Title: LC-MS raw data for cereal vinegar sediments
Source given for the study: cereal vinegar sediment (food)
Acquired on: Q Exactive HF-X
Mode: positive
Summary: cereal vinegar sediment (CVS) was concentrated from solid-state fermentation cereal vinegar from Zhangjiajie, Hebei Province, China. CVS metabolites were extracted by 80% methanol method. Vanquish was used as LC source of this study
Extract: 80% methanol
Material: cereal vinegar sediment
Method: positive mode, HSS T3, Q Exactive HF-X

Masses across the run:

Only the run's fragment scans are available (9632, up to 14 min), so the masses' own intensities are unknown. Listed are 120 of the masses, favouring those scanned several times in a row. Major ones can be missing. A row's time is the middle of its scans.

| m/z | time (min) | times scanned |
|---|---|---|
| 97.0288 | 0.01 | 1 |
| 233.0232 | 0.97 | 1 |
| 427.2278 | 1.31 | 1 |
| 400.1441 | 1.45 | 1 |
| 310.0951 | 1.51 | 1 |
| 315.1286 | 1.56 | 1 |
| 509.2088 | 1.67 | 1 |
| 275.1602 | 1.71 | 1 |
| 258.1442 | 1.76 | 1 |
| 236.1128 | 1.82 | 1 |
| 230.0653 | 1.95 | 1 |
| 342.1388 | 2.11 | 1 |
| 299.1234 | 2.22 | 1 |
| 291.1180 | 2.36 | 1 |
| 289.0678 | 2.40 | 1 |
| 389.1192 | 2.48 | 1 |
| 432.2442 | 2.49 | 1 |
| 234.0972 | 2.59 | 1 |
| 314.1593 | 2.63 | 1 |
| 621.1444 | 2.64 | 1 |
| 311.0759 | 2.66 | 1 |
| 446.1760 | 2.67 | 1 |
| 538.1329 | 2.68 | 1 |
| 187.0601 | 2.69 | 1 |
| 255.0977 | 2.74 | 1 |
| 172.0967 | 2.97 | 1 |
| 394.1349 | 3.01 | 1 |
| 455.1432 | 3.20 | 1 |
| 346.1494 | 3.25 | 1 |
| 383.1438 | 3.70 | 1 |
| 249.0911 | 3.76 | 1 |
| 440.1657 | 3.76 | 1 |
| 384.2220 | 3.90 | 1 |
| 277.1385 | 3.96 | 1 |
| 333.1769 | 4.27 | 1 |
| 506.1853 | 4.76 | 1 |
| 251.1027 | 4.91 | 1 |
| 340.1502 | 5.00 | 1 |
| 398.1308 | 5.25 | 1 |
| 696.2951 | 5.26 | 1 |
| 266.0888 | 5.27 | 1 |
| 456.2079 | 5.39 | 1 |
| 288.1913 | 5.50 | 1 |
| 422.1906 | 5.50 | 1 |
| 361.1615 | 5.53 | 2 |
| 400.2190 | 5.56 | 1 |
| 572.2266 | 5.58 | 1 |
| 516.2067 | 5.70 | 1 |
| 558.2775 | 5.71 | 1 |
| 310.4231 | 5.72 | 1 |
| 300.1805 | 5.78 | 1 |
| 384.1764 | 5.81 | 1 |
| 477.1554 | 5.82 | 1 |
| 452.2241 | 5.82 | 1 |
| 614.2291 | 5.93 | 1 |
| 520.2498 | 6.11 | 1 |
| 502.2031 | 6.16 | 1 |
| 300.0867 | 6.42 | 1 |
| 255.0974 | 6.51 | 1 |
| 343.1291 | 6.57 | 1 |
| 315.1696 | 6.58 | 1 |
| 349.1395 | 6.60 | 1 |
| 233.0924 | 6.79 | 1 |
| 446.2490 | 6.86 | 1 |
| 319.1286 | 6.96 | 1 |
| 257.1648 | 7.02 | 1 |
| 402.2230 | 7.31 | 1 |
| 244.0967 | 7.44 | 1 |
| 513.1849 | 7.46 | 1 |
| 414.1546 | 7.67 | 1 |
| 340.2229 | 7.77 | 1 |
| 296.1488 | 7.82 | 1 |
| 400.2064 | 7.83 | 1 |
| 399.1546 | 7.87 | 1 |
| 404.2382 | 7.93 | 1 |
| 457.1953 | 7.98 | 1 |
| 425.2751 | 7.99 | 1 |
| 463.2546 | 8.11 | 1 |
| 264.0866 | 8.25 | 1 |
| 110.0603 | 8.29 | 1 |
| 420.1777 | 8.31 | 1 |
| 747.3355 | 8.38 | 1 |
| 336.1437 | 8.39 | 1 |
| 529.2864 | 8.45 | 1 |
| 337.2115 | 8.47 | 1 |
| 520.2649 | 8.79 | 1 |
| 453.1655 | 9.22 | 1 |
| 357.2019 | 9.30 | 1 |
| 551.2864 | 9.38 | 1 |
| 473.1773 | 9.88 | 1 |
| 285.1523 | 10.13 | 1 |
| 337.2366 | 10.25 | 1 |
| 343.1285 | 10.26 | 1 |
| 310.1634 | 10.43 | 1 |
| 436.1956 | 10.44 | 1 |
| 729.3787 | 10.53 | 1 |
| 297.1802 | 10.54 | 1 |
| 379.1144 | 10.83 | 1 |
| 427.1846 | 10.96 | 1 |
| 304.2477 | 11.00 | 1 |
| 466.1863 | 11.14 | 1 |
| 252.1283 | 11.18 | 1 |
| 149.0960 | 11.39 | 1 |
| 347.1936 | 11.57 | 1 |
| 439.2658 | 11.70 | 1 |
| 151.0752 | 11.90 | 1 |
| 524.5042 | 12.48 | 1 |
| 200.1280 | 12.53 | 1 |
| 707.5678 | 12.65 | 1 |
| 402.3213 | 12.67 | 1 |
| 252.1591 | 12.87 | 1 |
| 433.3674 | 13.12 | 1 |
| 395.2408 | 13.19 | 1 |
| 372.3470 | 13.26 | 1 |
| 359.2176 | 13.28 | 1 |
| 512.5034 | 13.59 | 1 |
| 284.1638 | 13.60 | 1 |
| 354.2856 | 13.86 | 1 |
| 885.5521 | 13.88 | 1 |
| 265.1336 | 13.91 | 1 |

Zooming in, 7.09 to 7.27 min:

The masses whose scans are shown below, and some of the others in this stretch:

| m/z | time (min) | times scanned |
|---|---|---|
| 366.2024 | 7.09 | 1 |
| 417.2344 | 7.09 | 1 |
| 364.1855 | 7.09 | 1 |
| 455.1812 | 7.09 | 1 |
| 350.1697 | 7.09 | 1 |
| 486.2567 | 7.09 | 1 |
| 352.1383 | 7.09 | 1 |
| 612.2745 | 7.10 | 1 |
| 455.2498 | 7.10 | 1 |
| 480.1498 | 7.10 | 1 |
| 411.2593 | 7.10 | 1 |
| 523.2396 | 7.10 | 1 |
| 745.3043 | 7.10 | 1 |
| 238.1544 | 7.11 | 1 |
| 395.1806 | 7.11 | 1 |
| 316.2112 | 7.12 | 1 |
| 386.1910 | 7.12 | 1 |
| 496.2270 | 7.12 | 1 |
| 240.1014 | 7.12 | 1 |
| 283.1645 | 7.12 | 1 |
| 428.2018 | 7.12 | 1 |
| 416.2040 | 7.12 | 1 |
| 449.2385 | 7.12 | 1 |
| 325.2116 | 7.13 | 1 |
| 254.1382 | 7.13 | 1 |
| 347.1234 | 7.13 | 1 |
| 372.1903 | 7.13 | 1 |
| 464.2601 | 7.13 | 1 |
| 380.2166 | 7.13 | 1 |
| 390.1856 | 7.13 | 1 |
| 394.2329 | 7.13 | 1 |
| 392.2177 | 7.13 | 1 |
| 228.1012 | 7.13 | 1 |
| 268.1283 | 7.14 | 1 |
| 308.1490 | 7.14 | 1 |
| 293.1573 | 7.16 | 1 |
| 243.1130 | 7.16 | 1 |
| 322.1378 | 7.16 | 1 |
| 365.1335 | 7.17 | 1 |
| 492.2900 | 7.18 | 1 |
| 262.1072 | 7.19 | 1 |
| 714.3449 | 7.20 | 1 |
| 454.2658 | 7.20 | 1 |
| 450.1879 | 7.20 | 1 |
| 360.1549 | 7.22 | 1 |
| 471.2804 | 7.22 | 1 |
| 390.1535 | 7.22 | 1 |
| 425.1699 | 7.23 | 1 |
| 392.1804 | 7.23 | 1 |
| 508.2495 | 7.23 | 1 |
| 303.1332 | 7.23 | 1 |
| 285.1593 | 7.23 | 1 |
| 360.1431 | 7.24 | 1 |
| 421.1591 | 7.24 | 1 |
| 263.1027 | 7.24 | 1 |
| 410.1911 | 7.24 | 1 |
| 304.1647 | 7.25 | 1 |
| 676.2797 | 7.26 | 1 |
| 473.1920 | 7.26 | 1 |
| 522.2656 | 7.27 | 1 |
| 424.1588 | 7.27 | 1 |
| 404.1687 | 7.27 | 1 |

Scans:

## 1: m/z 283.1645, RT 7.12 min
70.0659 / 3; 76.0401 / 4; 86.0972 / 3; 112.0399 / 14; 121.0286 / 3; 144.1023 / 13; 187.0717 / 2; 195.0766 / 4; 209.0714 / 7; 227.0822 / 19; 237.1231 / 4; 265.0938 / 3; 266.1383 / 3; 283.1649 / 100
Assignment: Mass differences fit NH3 to 266.1383, C2H6O to 237.1231. Tentative composition C14H23N2O4+. A better scan would help confirm this.

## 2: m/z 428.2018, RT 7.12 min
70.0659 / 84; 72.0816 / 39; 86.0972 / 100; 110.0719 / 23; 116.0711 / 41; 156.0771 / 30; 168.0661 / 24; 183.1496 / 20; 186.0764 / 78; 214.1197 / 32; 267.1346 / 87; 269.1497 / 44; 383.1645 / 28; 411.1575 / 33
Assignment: By mass alone: 156.0771 C6H10N3O2+, 116.0711 C5H10NO2+, 86.0972 C5H12N+, 72.0816 C4H10N+, 70.0659 C4H8N+.

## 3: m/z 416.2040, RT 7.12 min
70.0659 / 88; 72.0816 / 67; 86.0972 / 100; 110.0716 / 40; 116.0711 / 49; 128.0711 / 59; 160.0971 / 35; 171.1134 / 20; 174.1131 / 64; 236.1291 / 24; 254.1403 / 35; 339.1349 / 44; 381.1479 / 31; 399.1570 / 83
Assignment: By mass alone: 174.1131 C8H16NO3+, 128.0711 C6H10NO2+, 86.0972 C5H12N+, 72.0816 C4H10N+, 70.0659 C4H8N+.

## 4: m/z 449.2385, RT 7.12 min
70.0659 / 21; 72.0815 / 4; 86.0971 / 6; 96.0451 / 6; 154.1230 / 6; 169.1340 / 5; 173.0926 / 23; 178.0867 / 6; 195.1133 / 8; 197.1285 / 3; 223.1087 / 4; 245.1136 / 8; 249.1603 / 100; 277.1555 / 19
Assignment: Likely formula C22H32N4O6 ([M+H]+, ion C22H33N4O6+).

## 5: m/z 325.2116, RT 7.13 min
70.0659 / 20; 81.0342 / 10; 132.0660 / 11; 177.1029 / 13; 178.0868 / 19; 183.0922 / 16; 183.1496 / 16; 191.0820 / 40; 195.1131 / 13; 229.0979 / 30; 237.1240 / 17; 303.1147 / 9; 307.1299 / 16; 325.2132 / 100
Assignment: By mass alone: 132.0660 C5H10NO3+, 81.0342 C5H5O+, 70.0659 C4H8N+.

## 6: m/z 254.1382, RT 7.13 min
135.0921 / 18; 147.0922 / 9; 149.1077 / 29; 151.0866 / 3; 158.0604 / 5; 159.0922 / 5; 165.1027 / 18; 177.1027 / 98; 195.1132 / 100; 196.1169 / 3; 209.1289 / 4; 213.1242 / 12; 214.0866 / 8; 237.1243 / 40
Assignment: Tentative composition C13H20NO4+. This ion alone may not settle the call. Much of the strong signal is not assigned to this ion.

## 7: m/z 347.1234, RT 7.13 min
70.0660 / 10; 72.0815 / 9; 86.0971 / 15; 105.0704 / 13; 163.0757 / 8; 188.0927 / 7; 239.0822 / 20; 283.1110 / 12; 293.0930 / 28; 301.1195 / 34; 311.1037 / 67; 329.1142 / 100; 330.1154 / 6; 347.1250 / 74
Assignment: Likely formula C17H18N2O6 ([M+H]+, ion C17H19N2O6+).
Ranked candidates for C17H18N2O6 [M+H]+:
  O=C(O)c1cc2c([nH]c3ccccc32)c(C(O)CC(O)C(O)CO)n1 (in silico), p=0.13
  O=C(O)C(O)CC(O)C(O)C(O)c1nccc2c1[nH]c1ccccc12 (in silico), p=0.04
  none of these, p=0.83

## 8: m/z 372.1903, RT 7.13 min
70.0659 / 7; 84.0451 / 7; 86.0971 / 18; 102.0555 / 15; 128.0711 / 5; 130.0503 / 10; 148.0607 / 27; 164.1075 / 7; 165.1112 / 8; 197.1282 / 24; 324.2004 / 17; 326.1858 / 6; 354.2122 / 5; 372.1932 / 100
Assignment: Mass differences fit CH2O2 to 326.1858. By mass alone: 130.0503 C5H8NO3+, 102.0555 C4H8NO2+, 86.0971 C5H12N+, 84.0451 C4H6NO+, 70.0659 C4H8N+.

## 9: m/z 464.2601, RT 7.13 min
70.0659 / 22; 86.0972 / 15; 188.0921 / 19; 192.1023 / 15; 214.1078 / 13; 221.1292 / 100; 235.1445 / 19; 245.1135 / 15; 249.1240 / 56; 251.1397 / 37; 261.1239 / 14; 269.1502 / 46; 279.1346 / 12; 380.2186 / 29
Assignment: By mass alone: 86.0972 C5H12N+, 70.0659 C4H8N+. Formula candidates: C20H38N3O9+ 0.25.

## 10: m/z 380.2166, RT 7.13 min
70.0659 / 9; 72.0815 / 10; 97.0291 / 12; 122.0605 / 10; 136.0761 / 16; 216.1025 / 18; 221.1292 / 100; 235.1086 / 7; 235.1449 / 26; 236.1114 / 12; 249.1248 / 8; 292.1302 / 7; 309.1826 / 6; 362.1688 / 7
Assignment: By mass alone: 136.0761 C8H10NO+, 122.0605 C7H8NO+, 97.0291 C5H5O2+, 72.0815 C4H10N+, 70.0659 C4H8N+.

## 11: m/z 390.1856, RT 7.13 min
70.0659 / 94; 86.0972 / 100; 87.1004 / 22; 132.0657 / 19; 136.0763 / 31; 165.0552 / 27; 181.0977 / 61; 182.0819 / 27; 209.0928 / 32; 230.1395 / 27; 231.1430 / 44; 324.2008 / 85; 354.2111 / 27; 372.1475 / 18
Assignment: Tentative composition C16H28N3O8+. This ion alone may not settle the call.

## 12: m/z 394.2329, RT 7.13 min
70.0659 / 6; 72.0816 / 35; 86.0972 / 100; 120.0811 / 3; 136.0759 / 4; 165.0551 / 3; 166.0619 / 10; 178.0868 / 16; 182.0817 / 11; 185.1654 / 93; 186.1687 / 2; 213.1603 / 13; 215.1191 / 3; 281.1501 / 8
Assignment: Likely formula C20H31N3O5 ([M+H]+, ion C20H32N3O5+).
Ranked candidates for C20H31N3O5 [M+H]+:
  Ile-Val-Tyr, CCC(C)C(N)C(=O)NC(C(=O)NC(Cc1ccc(O)cc1)C(=O)O)C(C)C, p=0.06
  Val-Ile-Tyr, CCC(C)C(NC(=O)C(N)C(C)C)C(=O)NC(Cc1ccc(O)cc1)C(=O)O, p=0.05
  none of these, p=0.89

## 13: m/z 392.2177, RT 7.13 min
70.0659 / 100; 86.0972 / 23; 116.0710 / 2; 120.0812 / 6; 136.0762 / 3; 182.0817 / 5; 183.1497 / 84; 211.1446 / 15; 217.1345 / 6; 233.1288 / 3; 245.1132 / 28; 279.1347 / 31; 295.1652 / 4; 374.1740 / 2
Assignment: Likely formula C20H29N3O5 ([M+H]+, ion C20H30N3O5+).
Ranked candidates for C20H29N3O5 [M+H]+:
  Pro-Ile-Tyr, CCC(C)C(NC(=O)C1CCCN1)C(=O)NC(Cc1ccc(O)cc1)C(=O)O, p=0.25
  Pro-Leu-Tyr, CC(C)CC(NC(=O)C1CCCN1)C(=O)NC(Cc1ccc(O)cc1)C(=O)O, p=0.06
  none of these, p=0.69

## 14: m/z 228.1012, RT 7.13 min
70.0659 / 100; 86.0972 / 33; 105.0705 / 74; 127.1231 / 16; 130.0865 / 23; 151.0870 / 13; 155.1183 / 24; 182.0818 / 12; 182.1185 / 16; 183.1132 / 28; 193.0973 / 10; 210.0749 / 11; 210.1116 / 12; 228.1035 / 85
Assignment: Tentative composition C14H14NO2+.

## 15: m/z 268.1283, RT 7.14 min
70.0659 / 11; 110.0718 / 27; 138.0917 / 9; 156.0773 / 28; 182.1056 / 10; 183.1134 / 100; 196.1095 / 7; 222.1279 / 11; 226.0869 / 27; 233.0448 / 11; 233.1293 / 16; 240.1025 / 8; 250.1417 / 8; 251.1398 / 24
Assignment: By mass alone: 156.0773 C6H10N3O2+, 138.0917 C8H12NO+, 110.0718 C5H8N3+, 70.0659 C4H8N+. Formula candidates: C12H18N3O4+ 0.41.

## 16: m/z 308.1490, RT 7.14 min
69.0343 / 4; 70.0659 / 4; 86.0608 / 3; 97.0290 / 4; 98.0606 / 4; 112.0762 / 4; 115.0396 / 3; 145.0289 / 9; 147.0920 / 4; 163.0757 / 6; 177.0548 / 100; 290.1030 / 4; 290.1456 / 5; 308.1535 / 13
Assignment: Composition C16H22NO5+; not identified further.

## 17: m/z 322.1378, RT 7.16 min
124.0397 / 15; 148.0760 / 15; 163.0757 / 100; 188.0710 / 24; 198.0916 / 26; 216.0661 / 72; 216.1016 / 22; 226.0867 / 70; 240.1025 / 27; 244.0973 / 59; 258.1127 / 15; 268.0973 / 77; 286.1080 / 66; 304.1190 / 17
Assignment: Likely calcium adduct ion: CaC15H26N2OS+.

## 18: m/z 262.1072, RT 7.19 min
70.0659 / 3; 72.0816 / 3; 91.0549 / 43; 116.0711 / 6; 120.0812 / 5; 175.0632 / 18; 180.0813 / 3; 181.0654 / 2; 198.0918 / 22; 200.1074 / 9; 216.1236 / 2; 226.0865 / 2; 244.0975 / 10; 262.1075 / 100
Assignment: Composition C14H16NO4+; not identified further.

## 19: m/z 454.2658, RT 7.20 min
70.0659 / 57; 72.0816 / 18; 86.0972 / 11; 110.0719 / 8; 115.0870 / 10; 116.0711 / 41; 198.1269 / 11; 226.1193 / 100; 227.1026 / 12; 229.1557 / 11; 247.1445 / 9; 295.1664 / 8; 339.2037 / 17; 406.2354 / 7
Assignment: Assigned product ions: 339.2037 C16H27N4O4+, 226.1193 C10H16N3O3+, 116.0711 C5H10NO2+, 86.0972 C5H12N+, 72.0816 C4H10N+, 70.0659 C4H8N+. Likely formula C21H35N5O6 ([M+H]+, ion C21H36N5O6+).

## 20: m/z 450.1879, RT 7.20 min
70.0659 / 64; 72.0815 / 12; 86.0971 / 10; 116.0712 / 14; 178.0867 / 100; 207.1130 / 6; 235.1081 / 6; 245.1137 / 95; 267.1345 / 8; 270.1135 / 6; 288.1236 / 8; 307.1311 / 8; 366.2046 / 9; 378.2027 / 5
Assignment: Fragments: 245.1137 C10H17N2O5+, 178.0867 C10H12NO2+, 116.0712 C5H10NO2+, 70.0659 C4H8N+. Likely formula C21H27N3O8 ([M+H]+, ion C21H28N3O8+).

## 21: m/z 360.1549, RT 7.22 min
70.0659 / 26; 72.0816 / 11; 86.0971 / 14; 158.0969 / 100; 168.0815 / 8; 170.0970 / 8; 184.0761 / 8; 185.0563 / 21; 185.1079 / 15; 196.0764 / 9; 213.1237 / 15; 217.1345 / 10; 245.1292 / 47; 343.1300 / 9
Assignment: Formula C18H21N3O5 ([M+H]+), rings plus double bonds: 10. No structure assigned.

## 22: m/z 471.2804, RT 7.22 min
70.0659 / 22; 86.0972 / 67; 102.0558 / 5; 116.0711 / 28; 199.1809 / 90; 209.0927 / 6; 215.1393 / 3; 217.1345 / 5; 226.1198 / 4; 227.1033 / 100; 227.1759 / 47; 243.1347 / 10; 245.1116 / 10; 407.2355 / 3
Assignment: Assigned product ions: 227.1759 C12H23N2O2+, 227.1033 C10H15N2O4+, 199.1809 C11H23N2O+, 116.0711 C5H10NO2+, 86.0972 C5H12N+, 70.0659 C4H8N+. Likely formula C22H38N4O7 ([M+H]+, ion C22H39N4O7+).

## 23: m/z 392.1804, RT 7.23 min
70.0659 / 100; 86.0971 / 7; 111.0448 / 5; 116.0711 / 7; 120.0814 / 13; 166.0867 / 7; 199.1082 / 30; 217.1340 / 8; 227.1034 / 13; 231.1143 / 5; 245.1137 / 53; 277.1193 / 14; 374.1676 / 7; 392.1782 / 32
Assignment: Likely formula C19H25N3O6 ([M+H]+, ion C19H26N3O6+).
Ranked candidates for C19H25N3O6 [M+H]+:
  Pro-Phe-Glu, O=C(O)CCC(NC(=O)C(Cc1ccccc1)NC(=O)C1CCCN1)C(=O)O, p=0.09
  Pro-Glu-Phe, O=C(O)CCC(NC(=O)C1CCCN1)C(=O)NC(Cc1ccccc1)C(=O)O, p=0.09
  COC(=O)C(CC(=O)O)NC(=O)C1CCCN1C(=O)C(N)Cc1ccccc1 (in silico), p=0.03
  none of these, p=0.79

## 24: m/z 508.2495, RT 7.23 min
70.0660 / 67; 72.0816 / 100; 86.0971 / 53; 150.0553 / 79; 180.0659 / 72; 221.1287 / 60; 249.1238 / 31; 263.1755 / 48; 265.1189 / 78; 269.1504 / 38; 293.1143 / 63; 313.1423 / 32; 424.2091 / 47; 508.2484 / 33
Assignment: By mass alone: 86.0971 C5H12N+, 72.0816 C4H10N+, 70.0660 C4H8N+.

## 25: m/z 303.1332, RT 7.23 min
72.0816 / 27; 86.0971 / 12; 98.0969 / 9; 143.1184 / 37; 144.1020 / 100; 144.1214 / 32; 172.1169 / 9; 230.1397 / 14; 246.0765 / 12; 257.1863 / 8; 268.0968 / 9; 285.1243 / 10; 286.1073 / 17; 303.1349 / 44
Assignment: Mass differences fit NH3 to 286.1073, H2O to 285.1243. Fragments: 144.1020 C7H14NO2+, 72.0816 C4H10N+. Tentative composition C16H19N2O4+.

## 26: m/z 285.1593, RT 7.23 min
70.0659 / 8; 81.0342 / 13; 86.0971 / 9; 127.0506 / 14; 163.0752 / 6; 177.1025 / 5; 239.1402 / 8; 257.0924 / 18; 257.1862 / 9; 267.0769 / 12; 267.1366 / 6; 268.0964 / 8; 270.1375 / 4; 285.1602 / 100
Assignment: By mass alone: 127.0506 C5H7N2O2+, 86.0971 C5H12N+, 81.0342 C5H5O+, 70.0659 C4H8N+.

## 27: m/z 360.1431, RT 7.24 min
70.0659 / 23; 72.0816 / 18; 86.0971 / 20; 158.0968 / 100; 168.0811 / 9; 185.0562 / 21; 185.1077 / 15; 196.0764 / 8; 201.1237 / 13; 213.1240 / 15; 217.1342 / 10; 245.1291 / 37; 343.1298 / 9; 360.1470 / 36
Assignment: By mass alone: 158.0968 C11H12N+, 86.0971 C5H12N+, 72.0816 C4H10N+, 70.0659 C4H8N+.

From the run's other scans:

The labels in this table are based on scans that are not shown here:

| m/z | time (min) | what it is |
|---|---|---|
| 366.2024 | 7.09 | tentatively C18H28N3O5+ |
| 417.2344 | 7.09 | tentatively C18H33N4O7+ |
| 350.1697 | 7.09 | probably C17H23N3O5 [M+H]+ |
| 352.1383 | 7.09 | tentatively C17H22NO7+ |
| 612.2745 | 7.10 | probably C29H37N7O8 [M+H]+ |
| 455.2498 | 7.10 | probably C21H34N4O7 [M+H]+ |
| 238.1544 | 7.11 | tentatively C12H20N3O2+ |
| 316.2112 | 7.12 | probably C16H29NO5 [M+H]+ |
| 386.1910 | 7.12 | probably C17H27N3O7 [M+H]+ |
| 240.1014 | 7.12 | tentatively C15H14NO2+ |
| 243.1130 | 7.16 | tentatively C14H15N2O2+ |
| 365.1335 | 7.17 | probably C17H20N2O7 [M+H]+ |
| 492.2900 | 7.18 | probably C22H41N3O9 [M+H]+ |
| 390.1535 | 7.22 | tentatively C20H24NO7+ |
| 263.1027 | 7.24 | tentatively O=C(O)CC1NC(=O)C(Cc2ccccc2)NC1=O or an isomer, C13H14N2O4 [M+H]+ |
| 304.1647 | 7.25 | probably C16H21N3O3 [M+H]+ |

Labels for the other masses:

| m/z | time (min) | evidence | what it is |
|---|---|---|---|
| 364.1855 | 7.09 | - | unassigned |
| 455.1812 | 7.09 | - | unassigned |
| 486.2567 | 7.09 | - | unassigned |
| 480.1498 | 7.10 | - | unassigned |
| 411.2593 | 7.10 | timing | probably [M+NH4]+ of the molecule that gives 394.2329 (C20H31N3O5) |
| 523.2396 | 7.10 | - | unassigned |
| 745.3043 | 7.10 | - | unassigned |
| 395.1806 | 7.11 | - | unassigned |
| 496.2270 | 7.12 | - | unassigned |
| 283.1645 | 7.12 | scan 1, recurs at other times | tentatively C14H23N2O4+ (perhaps background, or a peak's tail) |
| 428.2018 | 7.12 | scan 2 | unassigned |
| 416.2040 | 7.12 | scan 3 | unassigned |
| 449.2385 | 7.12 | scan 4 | probably C22H32N4O6 [M+H]+ |
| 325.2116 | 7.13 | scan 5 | unassigned |
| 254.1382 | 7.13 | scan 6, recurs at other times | tentatively C13H20NO4+ (the spectrum may be mixed) (perhaps background, or a peak's tail) |
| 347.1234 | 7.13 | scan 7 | probably C17H18N2O6 [M+H]+ |
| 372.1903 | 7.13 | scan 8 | unassigned |
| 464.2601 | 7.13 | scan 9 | unassigned |
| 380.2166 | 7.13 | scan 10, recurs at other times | unassigned (perhaps background, or a peak's tail) |
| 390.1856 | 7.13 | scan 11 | tentatively C16H28N3O8+ |
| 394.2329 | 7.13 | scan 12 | probably C20H31N3O5 [M+H]+ |
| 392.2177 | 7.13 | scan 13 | probably C20H29N3O5 [M+H]+ |
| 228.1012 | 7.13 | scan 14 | tentatively C14H14NO2+ |
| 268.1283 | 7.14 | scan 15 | unassigned |
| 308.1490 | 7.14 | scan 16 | C16H22NO5+ |
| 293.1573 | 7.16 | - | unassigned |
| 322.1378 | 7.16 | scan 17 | probably a calcium adduct ion |
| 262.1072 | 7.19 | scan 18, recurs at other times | C14H16NO4+ (perhaps background, or a peak's tail) |
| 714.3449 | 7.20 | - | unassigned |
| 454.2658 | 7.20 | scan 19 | probably C21H35N5O6 [M+H]+ |
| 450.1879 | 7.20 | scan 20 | probably C21H27N3O8 [M+H]+ |
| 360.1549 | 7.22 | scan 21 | probably C18H21N3O5 [M+H]+ |
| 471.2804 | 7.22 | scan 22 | probably C22H38N4O7 [M+H]+ |
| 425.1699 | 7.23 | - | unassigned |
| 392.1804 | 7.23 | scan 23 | probably C19H25N3O6 [M+H]+ |
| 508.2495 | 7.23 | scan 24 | unassigned |
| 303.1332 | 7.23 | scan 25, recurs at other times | tentatively C16H19N2O4+ (perhaps background, or a peak's tail) |
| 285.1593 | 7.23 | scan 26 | unassigned |
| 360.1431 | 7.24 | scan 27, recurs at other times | unassigned (perhaps background, or a peak's tail) |
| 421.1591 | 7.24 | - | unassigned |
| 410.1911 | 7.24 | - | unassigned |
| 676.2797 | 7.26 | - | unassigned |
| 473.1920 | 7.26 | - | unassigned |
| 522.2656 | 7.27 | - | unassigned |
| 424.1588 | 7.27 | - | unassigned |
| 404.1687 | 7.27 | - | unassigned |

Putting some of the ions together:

- At 7.13 min, 2 masses probably come from one molecule, C20H31N3O5: 394.2329 [M+H]+ and 411.2593 [M+NH4]+.